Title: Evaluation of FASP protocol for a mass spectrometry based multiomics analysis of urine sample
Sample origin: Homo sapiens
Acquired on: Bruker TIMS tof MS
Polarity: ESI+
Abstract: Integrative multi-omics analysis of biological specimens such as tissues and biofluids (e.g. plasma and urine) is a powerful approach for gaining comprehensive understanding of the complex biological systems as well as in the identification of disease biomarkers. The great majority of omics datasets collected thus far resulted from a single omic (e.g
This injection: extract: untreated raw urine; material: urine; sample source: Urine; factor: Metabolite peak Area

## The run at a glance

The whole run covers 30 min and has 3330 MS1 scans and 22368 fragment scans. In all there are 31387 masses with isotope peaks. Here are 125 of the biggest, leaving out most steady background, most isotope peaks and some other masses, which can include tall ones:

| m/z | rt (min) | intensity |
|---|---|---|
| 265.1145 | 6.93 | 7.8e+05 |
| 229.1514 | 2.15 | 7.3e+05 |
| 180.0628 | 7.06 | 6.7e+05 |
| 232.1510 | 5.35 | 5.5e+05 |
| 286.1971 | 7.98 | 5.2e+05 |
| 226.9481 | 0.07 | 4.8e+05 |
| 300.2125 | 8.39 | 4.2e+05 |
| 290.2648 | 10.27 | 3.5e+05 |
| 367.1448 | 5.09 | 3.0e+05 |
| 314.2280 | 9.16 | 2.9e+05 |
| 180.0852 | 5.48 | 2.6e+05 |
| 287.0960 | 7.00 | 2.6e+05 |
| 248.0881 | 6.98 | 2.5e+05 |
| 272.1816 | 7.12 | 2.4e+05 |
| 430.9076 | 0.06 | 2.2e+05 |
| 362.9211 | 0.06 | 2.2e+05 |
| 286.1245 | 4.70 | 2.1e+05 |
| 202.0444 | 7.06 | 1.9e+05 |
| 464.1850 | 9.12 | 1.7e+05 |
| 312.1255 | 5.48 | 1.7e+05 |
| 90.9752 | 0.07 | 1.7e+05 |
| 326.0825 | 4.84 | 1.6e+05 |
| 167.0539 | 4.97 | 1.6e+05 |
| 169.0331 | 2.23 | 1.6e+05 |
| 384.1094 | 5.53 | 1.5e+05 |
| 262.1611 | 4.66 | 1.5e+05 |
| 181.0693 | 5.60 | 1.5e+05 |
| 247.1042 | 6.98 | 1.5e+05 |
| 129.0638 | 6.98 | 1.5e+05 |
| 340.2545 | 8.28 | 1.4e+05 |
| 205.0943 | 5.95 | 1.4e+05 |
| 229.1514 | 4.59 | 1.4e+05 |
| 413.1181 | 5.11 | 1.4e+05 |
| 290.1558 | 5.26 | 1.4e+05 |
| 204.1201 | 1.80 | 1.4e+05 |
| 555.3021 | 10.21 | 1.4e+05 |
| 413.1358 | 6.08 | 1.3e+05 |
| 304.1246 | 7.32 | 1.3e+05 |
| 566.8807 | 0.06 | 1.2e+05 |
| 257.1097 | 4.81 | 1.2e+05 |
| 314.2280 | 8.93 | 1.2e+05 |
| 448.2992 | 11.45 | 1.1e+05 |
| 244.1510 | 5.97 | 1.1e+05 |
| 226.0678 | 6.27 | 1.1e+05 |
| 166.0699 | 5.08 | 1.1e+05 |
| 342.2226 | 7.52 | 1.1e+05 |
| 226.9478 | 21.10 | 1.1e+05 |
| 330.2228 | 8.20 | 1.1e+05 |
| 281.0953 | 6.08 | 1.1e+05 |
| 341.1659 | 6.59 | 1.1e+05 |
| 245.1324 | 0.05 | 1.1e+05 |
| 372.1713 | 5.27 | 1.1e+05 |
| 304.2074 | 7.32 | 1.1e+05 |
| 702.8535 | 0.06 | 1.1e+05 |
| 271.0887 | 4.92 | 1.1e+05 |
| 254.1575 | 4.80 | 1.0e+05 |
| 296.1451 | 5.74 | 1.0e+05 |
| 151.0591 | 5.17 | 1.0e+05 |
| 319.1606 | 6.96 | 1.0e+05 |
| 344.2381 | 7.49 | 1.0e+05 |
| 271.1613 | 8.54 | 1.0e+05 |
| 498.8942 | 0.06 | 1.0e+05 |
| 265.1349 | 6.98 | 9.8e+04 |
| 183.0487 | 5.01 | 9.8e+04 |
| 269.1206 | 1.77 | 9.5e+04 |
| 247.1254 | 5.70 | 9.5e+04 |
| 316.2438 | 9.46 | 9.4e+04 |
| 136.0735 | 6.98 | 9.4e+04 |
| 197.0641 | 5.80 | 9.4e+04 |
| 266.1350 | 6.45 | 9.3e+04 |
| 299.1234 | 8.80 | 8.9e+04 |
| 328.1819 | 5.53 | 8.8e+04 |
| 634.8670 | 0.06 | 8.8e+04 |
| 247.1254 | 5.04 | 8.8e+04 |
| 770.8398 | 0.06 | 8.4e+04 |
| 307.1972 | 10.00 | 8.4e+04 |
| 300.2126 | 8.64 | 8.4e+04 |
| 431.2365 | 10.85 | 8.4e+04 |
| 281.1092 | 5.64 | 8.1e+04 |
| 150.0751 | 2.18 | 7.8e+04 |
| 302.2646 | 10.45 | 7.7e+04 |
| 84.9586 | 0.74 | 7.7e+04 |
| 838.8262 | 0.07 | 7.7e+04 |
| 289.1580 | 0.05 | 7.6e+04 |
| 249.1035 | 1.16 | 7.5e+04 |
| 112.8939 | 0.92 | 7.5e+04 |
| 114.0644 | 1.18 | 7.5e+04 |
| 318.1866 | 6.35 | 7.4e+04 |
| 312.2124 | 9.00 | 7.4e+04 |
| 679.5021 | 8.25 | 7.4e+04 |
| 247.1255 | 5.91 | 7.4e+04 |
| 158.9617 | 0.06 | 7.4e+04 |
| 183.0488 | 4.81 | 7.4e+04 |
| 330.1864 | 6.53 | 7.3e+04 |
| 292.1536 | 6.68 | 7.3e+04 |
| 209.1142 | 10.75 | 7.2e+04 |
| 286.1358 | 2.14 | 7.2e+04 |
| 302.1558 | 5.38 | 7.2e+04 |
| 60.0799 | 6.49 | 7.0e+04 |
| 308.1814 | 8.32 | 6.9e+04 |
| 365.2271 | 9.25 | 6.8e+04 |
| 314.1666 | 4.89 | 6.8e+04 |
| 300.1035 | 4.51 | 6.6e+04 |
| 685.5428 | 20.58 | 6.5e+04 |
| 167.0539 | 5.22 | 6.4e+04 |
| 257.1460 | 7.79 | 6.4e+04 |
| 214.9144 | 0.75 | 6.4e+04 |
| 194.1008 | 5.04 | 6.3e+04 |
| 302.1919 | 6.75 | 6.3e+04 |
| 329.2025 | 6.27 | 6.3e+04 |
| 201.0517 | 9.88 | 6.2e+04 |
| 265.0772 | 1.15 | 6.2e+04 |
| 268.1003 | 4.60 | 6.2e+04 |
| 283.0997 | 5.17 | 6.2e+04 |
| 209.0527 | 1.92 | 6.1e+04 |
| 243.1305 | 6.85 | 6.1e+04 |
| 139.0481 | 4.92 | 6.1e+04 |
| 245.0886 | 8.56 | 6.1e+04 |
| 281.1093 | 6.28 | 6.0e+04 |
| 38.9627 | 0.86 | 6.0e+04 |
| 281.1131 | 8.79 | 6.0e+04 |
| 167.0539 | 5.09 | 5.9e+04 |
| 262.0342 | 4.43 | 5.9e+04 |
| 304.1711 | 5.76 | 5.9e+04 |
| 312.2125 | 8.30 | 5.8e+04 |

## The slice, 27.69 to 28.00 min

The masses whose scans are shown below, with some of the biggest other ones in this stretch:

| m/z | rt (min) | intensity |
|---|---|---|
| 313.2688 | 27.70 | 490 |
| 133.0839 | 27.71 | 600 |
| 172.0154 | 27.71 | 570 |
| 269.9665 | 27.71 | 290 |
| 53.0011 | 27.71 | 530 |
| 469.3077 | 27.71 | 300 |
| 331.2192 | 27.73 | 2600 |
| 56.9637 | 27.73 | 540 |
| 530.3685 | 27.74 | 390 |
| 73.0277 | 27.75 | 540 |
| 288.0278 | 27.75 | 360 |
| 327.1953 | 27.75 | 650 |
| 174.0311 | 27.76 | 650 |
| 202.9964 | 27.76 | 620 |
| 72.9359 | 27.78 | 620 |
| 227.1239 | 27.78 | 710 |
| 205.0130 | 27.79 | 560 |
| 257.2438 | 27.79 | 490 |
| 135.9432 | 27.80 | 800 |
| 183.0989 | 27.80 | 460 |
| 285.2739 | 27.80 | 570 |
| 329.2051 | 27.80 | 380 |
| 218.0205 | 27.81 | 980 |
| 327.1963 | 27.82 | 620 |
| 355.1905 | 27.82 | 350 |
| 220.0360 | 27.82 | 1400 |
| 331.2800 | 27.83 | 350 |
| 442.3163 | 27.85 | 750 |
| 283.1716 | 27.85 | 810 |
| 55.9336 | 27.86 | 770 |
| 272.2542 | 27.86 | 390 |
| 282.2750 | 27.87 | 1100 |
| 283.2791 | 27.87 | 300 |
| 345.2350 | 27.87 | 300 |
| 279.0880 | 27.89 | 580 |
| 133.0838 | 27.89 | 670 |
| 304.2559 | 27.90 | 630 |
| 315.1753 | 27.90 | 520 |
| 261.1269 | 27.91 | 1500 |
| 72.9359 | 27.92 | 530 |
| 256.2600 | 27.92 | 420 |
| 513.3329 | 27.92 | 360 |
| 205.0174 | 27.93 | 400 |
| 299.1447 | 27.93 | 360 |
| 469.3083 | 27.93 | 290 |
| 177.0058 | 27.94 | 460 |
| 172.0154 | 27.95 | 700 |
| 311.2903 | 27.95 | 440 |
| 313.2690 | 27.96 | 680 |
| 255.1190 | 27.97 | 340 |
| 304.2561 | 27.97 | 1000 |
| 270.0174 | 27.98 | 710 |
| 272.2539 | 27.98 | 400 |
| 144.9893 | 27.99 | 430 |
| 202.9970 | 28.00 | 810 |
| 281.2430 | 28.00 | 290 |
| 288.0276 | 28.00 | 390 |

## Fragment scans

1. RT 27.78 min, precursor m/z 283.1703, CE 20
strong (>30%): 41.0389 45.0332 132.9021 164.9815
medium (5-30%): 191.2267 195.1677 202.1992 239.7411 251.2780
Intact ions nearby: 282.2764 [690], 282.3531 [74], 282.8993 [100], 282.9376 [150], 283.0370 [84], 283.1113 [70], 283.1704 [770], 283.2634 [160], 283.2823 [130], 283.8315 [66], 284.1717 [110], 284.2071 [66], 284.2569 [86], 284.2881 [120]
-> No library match. Formula: undetermined. Small ions: 45.0332 C2H5O+, 41.0389 C3H5+. The spectrum may be mixed.

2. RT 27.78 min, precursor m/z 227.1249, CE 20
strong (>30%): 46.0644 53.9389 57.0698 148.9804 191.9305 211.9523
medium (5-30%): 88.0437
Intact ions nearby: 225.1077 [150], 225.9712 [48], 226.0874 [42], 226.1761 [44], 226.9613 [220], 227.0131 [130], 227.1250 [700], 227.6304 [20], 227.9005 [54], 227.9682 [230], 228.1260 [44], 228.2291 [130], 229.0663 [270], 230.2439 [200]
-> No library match. Formula: undetermined. Small ions: 57.0698 C4H9+, 46.0644 C2H8N+.

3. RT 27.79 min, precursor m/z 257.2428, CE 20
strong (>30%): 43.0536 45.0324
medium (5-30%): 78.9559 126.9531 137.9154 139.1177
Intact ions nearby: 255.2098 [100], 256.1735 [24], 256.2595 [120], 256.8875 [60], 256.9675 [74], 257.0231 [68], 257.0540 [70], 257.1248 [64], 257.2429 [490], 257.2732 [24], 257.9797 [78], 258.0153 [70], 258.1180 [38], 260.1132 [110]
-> Tentative composition C16H33O2+. This scan alone may not settle the call. The spectrum may be mixed.
Annotated peaks: 45.0324 = C2H5O+; 43.0536 = C3H7+

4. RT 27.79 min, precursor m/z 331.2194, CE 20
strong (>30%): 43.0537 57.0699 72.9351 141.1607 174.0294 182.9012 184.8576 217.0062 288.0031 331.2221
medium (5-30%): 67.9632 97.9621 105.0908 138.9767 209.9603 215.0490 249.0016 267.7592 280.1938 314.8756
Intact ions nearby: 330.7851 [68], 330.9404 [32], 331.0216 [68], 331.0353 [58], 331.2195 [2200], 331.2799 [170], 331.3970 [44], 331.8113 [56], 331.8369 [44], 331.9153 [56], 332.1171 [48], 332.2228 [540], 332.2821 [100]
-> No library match. Formula: undetermined. Small ions: 105.0908 C5H13O2+, 57.0699 C4H9+, 43.0537 C3H7+.

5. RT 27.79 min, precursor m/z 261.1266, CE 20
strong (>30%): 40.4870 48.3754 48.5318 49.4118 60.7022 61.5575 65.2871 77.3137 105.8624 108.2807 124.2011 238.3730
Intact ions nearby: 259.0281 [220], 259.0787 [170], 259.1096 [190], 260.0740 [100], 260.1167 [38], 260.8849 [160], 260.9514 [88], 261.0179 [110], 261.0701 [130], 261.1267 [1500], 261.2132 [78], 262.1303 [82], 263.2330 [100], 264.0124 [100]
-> Tentative composition C10H22NaO6+. Another ion of the same compound would help confirm this. Some main peaks are unassigned, so the spectrum may be mixed.

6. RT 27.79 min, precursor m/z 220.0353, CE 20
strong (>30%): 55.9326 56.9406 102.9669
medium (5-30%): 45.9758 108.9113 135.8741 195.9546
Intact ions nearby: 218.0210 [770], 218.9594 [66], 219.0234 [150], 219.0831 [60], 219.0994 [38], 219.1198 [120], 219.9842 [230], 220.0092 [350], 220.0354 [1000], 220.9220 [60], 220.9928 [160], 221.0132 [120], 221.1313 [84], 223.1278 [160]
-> Reads as inorganic or metal-containing ion.

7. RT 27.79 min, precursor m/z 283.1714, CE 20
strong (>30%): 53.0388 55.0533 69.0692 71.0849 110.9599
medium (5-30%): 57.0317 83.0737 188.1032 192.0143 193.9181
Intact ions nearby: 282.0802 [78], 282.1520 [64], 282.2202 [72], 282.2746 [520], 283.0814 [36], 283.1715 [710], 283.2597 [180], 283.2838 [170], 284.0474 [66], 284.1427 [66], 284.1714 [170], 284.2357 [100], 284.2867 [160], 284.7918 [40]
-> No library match. Tentative formulas, best first: C16H27O2S+, score 0.36; C12H27O7+, score 0.18. Small ions: 71.0849 C5H11+, 69.0692 C5H9+, 57.0317 C3H5O+, 55.0533 C4H7+, 53.0388 C4H5+.

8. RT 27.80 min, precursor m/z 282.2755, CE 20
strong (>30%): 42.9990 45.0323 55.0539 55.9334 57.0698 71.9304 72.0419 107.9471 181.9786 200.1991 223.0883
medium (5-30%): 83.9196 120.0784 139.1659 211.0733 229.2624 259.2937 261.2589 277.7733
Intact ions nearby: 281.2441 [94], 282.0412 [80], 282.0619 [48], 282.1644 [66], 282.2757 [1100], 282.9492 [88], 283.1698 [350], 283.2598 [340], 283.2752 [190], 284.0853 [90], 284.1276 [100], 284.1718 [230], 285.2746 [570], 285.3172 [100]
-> Ion formula C18H36NO+; adduct and structure open. This scan alone may not settle the call. Some main peaks are unassigned, so the spectrum may be mixed.

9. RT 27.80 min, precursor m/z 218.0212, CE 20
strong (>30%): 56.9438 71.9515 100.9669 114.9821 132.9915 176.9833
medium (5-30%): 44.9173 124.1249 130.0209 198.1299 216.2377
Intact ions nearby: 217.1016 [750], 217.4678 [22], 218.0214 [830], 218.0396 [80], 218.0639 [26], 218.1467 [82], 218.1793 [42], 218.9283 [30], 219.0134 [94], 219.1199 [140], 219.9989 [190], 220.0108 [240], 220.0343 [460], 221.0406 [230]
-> Reads as inorganic or metal-containing ion.

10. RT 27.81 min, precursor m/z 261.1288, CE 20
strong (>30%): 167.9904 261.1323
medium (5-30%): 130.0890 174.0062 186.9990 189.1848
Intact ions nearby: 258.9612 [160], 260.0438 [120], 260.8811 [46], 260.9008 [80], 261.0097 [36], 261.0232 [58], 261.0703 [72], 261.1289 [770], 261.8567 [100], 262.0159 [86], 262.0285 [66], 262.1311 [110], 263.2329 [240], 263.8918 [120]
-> Ion formula C10H22NaO6+; adduct and structure open. Another ion of the same compound would help confirm this. Some main peaks are unassigned, so the spectrum may be mixed.

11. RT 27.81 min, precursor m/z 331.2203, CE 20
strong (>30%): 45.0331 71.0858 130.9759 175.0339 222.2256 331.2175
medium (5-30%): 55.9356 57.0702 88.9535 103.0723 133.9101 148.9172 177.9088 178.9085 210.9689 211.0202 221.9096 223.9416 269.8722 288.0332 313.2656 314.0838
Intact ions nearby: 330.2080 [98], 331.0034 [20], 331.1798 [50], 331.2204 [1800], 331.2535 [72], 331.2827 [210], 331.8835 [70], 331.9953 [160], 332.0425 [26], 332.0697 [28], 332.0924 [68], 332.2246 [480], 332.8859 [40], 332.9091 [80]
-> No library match. Formula: undetermined. Small ions: 71.0858 C5H11+, 57.0702 C4H9+, 45.0331 C2H5O+.

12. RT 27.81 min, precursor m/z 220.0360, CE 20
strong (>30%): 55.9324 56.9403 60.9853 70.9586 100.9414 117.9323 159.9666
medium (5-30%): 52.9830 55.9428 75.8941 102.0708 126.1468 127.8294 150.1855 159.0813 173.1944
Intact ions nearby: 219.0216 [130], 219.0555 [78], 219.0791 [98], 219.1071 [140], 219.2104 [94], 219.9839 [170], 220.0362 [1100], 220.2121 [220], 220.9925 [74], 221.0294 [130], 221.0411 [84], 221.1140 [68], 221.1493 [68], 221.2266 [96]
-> Reads as inorganic or metal-containing ion.

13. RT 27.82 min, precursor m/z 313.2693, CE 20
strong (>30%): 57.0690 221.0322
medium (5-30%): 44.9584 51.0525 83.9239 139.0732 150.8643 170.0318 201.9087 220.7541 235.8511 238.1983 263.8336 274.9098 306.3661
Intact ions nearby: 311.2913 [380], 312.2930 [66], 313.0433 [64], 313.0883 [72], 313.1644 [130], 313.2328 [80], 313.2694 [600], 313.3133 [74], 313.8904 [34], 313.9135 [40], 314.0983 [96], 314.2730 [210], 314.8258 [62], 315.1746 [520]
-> Ion formula C19H37O3+; adduct and structure open. This scan alone may not settle the call. Some main peaks are unassigned, so the spectrum may be mixed.

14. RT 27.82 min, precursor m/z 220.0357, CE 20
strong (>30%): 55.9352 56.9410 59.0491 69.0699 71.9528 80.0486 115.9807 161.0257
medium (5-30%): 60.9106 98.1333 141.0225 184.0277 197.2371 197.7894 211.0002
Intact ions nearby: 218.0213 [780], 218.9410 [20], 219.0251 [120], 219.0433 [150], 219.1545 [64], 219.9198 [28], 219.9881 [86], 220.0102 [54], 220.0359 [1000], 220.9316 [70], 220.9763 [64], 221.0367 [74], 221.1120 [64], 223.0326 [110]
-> Reads as inorganic or metal-containing ion. This scan alone may not settle the call.

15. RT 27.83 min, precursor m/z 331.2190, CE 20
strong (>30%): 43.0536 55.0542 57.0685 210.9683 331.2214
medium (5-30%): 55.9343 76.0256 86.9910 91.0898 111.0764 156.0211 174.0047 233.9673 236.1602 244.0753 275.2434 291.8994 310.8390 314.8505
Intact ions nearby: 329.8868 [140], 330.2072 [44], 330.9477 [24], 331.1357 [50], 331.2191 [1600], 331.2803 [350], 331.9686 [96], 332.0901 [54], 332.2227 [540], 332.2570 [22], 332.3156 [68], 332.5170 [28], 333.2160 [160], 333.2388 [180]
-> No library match. Formula: undetermined. Small ions: 57.0685 C4H9+, 55.0542 C4H7+, 43.0536 C3H7+.

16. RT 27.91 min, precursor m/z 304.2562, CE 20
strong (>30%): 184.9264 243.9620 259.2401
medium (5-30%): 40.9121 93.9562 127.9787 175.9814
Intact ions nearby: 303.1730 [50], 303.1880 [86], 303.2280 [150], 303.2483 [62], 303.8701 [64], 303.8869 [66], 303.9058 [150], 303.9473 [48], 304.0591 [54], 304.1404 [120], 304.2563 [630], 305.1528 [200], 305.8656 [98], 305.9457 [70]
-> Tentative composition C18H35NNaO+. Another ion of the same compound would help confirm this. Some main peaks are unassigned, so the spectrum may be mixed.

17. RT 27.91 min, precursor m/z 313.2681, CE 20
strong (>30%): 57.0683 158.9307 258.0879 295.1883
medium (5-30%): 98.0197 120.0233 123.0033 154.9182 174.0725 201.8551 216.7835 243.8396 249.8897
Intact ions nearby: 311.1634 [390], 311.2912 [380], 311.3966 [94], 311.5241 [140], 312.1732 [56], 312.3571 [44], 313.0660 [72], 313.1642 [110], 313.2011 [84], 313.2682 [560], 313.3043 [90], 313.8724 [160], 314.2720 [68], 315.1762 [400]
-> Ion formula C19H37O3+; adduct and structure open. This scan alone may not settle the call. Some main peaks are unassigned, so the spectrum may be mixed.

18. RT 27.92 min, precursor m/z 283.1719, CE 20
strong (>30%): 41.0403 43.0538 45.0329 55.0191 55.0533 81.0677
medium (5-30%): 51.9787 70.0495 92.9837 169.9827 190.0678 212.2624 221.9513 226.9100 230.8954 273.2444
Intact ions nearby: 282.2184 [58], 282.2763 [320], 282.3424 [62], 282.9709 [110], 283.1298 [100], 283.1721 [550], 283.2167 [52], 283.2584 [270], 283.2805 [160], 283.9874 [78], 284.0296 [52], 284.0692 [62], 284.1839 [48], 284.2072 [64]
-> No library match. Tentative formulas, best first: C12H27O7+, score 0.47; C16H27O2S+, score 0.13. Small ions: 55.0533 C4H7+, 55.0191 C3H3O+, 45.0329 C2H5O+, 43.0538 C3H7+, 41.0403 C3H5+. The spectrum may be mixed.

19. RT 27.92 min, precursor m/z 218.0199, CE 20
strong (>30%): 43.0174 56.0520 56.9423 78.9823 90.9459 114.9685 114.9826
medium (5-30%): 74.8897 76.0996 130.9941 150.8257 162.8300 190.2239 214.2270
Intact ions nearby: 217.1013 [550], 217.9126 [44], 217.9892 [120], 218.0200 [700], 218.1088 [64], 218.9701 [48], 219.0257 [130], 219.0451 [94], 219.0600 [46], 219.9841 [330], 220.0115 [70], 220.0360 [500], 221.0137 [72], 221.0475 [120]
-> Reads as inorganic or metal-containing ion.

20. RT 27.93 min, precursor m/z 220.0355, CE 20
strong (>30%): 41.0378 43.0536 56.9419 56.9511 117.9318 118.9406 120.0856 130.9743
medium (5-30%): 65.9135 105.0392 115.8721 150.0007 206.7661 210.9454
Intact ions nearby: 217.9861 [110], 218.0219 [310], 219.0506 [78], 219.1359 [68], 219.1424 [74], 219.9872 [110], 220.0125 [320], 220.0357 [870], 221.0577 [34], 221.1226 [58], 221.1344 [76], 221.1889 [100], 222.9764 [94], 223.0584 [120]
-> Reads as inorganic or metal-containing ion. This scan alone may not settle the call.

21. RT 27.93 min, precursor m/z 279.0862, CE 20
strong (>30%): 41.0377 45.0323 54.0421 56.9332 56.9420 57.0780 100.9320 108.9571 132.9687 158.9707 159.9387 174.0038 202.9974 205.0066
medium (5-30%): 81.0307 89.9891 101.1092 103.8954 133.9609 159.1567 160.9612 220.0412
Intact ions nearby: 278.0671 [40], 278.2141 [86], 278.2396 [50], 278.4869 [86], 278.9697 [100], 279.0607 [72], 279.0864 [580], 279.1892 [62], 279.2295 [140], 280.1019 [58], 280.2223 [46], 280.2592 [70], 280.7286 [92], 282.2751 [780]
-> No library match. Formula: undetermined. Small ions: 45.0323 C2H5O+, 41.0377 C3H5+.

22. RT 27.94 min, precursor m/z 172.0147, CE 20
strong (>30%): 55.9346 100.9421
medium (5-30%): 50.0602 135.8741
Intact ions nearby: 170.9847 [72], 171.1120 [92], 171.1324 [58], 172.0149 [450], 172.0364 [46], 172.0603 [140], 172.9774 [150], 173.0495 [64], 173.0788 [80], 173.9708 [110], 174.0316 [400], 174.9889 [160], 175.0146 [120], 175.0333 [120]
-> Reads as inorganic or metal-containing ion.

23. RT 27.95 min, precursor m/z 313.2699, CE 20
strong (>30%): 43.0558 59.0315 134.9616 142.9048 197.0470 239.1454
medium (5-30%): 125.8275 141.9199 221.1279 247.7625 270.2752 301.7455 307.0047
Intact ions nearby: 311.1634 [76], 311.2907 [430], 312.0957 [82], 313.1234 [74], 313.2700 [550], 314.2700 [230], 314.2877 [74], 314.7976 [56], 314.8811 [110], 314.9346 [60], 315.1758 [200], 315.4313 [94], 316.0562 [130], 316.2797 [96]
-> Tentative composition C19H37O3+. This scan alone may not settle the call. Some main peaks are unassigned, so the spectrum may be mixed.

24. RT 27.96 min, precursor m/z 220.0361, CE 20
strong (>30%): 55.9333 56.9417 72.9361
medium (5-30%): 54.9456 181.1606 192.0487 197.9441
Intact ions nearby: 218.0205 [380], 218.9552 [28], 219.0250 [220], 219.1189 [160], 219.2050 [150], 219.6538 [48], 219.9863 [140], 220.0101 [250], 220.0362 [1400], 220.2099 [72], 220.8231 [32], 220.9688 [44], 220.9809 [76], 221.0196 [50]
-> Likely iron adduct ion: FeC7H16O4+.

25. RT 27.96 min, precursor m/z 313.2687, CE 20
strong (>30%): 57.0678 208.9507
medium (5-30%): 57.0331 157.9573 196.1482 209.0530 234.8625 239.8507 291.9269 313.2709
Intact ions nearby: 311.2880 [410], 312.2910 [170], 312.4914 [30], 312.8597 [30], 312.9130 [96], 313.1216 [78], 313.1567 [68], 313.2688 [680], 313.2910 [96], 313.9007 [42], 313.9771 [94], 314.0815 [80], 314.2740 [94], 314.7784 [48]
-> Ion formula C19H37O3+; adduct and structure open. This scan alone may not settle the call.
Annotated peaks: 313.2709 = C19H37O3+ (precursor); 57.0678 = C4H9+; 57.0331 = C3H5O+

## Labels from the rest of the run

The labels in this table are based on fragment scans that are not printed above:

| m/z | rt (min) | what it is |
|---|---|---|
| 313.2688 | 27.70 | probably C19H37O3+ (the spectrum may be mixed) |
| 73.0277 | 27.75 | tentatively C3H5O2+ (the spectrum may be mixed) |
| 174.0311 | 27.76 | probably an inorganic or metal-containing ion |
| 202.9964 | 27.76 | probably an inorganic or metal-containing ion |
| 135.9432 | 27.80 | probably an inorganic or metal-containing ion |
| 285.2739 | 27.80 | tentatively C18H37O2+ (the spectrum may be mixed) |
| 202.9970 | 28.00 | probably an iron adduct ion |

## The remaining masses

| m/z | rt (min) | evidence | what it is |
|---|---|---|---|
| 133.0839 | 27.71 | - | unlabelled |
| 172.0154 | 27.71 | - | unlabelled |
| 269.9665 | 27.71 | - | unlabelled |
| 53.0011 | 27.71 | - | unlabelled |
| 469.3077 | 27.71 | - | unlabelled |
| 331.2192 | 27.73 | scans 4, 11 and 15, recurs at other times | unlabelled (perhaps background, or a peak's tail) |
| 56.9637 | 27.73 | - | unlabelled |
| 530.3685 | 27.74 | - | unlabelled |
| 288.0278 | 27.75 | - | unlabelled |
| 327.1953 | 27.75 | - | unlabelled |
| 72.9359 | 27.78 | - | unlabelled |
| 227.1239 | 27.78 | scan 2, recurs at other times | unlabelled (perhaps background, or a peak's tail) |
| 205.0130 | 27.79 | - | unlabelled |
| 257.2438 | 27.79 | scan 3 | tentatively C16H33O2+ (the spectrum may be mixed) |
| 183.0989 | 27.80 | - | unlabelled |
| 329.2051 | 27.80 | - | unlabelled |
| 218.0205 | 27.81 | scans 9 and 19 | probably an inorganic or metal-containing ion |
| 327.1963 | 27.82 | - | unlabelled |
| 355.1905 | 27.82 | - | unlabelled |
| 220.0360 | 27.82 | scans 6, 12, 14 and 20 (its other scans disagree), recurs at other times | probably an inorganic or metal-containing ion (perhaps background, or a peak's tail) |
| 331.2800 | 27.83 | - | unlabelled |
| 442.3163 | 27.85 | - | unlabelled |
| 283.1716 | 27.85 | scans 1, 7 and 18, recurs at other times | unlabelled (perhaps background, or a peak's tail) |
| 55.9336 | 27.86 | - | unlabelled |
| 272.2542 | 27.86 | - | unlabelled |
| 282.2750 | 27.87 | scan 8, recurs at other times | probably C18H36NO+ (the spectrum may be mixed) (perhaps background, or a peak's tail) |
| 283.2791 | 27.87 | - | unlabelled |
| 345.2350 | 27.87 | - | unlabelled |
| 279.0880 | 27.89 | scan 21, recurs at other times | unlabelled (perhaps background, or a peak's tail) |
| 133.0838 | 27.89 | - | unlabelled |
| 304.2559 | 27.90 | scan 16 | tentatively C18H35NNaO+ (the spectrum may be mixed) |
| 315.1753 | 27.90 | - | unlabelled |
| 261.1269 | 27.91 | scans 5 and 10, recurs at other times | tentatively C10H22NaO6+ (the spectrum may be mixed) (perhaps background, or a peak's tail) |
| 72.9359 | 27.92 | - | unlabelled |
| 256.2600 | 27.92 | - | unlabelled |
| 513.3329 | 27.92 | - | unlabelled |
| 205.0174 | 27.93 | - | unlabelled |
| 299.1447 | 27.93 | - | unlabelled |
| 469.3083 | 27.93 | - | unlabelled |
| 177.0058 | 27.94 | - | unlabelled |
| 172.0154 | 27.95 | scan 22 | probably an inorganic or metal-containing ion |
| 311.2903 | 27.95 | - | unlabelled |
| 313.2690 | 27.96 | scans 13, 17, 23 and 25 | probably C19H37O3+ (the spectrum may be mixed) |
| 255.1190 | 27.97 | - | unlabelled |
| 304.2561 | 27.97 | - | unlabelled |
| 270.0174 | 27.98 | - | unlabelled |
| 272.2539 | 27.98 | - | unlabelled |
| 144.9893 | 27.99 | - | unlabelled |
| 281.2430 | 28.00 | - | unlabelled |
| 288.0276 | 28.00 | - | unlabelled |